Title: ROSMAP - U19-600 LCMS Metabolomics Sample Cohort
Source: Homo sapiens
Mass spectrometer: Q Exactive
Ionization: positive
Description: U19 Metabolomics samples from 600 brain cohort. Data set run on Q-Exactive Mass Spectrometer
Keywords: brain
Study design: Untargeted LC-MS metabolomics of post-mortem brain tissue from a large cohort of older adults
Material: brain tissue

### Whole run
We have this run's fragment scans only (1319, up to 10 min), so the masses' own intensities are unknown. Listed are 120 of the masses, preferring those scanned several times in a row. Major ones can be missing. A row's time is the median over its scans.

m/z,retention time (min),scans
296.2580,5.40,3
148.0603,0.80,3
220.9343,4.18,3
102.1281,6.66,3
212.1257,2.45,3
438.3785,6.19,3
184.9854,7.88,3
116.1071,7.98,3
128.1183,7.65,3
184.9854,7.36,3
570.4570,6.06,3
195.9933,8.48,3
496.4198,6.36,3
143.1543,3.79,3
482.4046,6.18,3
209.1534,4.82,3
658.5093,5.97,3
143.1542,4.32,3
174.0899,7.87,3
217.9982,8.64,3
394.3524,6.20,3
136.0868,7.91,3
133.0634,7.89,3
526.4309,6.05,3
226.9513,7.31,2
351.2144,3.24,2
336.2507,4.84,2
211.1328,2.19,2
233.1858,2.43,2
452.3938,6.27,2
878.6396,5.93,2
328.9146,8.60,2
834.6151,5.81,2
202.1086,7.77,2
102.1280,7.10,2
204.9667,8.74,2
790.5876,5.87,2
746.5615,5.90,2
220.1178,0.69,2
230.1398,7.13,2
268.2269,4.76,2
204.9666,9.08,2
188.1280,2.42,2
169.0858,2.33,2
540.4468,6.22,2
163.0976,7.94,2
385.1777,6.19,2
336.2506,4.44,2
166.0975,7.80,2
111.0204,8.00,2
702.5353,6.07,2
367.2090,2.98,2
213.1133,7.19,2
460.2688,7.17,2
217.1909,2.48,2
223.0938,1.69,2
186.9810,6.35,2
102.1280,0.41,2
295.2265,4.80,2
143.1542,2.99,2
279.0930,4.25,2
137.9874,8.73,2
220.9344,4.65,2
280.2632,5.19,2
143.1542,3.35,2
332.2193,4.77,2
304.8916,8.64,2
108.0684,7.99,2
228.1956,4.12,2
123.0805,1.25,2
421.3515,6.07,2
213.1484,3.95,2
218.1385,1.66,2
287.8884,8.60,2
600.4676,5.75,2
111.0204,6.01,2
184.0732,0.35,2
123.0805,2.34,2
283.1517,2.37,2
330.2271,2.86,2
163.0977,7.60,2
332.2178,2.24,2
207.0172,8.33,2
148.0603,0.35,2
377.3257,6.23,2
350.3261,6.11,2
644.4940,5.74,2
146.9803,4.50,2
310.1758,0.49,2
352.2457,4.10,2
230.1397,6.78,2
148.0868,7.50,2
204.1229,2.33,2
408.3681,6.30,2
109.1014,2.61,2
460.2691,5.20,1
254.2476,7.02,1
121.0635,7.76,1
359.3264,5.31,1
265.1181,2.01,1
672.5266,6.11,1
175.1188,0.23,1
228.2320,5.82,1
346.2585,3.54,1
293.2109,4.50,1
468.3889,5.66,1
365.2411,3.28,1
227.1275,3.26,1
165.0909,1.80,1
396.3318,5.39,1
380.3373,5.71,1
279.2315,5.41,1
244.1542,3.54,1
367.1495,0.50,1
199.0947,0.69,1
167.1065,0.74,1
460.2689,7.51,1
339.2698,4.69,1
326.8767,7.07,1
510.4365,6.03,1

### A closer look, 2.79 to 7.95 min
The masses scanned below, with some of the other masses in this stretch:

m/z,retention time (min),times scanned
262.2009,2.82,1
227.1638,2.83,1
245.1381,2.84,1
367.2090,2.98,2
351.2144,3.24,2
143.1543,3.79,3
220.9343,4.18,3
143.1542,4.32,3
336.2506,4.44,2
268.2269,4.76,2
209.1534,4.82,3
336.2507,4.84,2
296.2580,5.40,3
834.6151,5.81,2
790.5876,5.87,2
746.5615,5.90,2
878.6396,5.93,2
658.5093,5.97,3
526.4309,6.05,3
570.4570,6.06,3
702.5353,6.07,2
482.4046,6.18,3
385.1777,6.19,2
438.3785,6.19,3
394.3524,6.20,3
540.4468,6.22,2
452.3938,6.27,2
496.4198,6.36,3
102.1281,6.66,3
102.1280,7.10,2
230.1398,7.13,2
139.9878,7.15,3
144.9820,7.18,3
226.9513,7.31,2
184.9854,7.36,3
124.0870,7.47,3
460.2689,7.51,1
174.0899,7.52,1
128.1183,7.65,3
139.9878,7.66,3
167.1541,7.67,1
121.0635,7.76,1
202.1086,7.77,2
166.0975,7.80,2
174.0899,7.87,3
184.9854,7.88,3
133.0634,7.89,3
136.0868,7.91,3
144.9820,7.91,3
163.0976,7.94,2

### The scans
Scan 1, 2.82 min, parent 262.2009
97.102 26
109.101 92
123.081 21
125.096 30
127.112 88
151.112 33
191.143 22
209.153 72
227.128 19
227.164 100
Likely formula C13H24O4 ([M+NH4]+, ion C13H28NO4+).
Fragment ions: 97.102 C7H13+; 109.101 C8H13+; 123.081 C8H11O+; 125.096 C8H13O+; 127.112 C8H15O+; 151.112 C10H15O+; 191.143 C13H19O+; 209.153 C13H21O2+ (loss of 2 H2O + NH3); 227.164 C13H23O3+ (loss of H2O + NH3)
Ranked candidates for C13H24O4 [M+NH4]+: 0.11 CC(=O)CCC(O)C1(C)CCC(C(C)(C)O)O1; 0.89 none of these

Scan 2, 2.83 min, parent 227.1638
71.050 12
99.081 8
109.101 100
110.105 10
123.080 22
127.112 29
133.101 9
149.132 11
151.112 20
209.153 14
Elutes with scan 1, and the two masses fit one molecule, C13H24O4, as [M+NH4]+ there and [M+H-H2O]+ here. So this ion is probably C13H23O3+.
Fragment ions: 71.050 C4H7O+; 109.101 C8H13+; 123.080 C8H11O+; 127.112 C8H15O+; 133.101 C10H13+; 151.112 C10H15O+ (loss of C3H8O2); 209.153 C13H21O2+ (loss of H2O)

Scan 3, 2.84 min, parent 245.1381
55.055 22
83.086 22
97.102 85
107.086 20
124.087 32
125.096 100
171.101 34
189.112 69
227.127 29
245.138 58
The ion is C12H21O5+.
Fragment ions: 55.055 C4H7+; 83.086 C6H11+; 97.102 C7H13+; 107.086 C8H11+; 125.096 C8H13O+; 171.101 C9H15O3+ (loss of C3H6O2); 189.112 C9H17O4+ (loss of C3H4O); 227.127 C12H19O4+ (loss of H2O); 245.138 C12H21O5+ (precursor)

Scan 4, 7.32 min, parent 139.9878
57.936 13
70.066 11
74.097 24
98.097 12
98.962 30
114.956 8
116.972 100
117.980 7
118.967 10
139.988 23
Reads as nickel adduct ion (NiC4H6N2+).

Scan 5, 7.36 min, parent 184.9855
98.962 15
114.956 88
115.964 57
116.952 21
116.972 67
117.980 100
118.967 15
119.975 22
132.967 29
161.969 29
Reads as inorganic or metal-containing ion. This scan alone may not settle the call.

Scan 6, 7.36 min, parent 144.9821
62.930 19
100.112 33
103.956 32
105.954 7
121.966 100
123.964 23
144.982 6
Reads as inorganic or metal-containing ion.

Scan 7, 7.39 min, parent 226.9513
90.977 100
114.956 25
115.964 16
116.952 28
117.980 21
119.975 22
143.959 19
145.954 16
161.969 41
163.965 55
Reads as salt cluster ion.

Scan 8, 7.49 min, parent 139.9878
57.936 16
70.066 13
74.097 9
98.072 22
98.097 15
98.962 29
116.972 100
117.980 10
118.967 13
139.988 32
Reads as inorganic or metal-containing ion. This scan alone may not settle the call.

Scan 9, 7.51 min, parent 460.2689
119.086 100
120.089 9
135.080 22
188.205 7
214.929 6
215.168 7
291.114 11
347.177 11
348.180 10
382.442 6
Ion formula probably C26H38NO6+. This scan alone may not settle the call.
Fragment ions: 119.086 C9H11+; 135.080 C9H11O+

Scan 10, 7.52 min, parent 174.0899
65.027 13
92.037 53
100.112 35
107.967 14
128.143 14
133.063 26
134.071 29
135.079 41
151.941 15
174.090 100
By mass alone: 134.071 C7H8N3+. No formula scored well. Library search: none.

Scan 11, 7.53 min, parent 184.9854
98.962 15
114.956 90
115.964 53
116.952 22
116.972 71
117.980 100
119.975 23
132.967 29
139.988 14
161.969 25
Reads as inorganic or metal-containing ion. This scan alone may not settle the call.

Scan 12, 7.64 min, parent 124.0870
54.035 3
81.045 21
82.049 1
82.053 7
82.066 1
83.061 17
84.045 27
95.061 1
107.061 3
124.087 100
The ion is C6H10N3+.
Fragment ions: 54.035 C3H4N+ (loss of C3H6N2); 81.045 C4H5N2+ (loss of C2H5N); 82.066 C5H8N+ (loss of CH2N2); 83.061 C4H7N2+ (loss of C2H3N); 95.061 C5H7N2+ (loss of CH3N); 107.061 C6H7N2+ (loss of NH3); 124.087 C6H10N3+ (precursor)

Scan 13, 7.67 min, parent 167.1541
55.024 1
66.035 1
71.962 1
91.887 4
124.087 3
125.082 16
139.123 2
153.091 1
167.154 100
Ion formula probably C10H19N2+. This scan alone may not settle the call.

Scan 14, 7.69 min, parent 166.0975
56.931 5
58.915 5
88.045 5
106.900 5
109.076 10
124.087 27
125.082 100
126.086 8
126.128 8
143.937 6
The ion is C8H12N3O+. This scan alone may not settle the call.

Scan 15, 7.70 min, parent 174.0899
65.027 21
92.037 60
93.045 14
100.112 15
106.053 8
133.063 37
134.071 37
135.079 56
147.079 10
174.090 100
Losses from the precursor: HCN to 147.079. By mass alone: 134.071 C7H8N3+. No formula scored well. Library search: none.

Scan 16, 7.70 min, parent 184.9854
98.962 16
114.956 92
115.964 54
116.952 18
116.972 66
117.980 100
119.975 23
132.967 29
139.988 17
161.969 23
Reads as inorganic or metal-containing ion. This scan alone may not settle the call.

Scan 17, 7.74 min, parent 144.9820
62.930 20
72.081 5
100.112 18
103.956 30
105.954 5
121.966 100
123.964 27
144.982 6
Reads as inorganic or metal-containing ion.

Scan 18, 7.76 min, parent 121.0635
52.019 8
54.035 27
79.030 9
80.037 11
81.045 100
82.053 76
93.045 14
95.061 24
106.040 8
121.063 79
By mass alone: 106.040 C5H4N3+, 93.045 C5H5N2+, 81.045 C4H5N2+, 79.030 C4H3N2+. No formula scored well. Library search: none.

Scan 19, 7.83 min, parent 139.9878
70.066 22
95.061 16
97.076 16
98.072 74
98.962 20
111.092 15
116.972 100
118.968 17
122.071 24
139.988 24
Reads as inorganic or metal-containing ion. This scan alone may not settle the call.

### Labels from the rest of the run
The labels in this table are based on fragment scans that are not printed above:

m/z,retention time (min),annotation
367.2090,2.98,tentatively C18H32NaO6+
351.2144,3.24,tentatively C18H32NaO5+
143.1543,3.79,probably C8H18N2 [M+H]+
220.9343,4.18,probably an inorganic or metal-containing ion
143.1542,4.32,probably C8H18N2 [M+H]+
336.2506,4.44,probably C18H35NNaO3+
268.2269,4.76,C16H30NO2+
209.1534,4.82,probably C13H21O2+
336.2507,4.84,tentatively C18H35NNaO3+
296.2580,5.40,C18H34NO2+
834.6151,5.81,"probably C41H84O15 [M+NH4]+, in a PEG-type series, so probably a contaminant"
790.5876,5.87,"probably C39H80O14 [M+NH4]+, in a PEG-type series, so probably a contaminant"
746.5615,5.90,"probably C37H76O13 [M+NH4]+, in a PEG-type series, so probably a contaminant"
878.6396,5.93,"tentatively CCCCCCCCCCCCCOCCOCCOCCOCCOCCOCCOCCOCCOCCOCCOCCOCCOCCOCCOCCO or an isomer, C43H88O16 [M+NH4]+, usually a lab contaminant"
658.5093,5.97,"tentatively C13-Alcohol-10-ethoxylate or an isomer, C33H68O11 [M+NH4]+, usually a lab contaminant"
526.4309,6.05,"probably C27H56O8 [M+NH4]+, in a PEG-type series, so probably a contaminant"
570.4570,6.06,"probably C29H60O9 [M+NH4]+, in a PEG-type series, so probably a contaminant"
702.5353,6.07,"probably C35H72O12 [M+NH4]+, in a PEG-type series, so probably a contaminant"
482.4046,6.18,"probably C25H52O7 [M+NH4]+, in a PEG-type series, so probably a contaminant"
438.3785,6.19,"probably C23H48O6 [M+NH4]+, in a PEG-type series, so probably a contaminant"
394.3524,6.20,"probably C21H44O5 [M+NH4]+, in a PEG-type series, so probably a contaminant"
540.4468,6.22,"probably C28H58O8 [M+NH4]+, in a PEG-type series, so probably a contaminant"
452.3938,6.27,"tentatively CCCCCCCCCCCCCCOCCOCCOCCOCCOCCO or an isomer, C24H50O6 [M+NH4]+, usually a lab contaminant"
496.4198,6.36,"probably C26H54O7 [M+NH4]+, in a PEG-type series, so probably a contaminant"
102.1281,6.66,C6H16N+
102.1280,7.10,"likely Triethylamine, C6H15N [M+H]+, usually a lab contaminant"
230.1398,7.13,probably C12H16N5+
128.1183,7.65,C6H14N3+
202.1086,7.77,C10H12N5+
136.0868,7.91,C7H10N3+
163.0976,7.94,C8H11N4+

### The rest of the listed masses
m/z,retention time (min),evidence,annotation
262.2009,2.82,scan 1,probably C13H24O4 [M+NH4]+
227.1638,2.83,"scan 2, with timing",probably [M+H-H2O]+ of the molecule that gives 262.2009 (C13H24O4)
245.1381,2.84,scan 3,C12H21O5+
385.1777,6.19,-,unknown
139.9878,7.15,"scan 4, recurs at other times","probably a nickel adduct ion (perhaps background, or a peak's tail)"
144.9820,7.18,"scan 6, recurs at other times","probably an inorganic or metal-containing ion (perhaps background, or a peak's tail)"
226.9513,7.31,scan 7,probably a salt cluster ion
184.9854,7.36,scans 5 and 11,probably an inorganic or metal-containing ion
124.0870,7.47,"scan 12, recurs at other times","C6H10N3+ (perhaps background, or a peak's tail)"
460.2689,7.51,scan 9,tentatively C26H38NO6+
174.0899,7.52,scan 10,unknown
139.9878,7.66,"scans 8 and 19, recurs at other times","probably an inorganic or metal-containing ion (perhaps background, or a peak's tail)"
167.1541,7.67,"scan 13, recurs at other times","tentatively C10H19N2+ (perhaps background, or a peak's tail)"
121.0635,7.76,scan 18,unknown
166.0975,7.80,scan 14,probably C8H12N3O+
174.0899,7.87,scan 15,unknown
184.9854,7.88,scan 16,probably an inorganic or metal-containing ion
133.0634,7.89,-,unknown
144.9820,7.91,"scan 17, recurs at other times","probably an inorganic or metal-containing ion (perhaps background, or a peak's tail)"

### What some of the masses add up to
- At 2.82 min, 2 masses probably come from one molecule, C13H24O4: 262.2009 [M+NH4]+ and 227.1638 [M+H-H2O]+.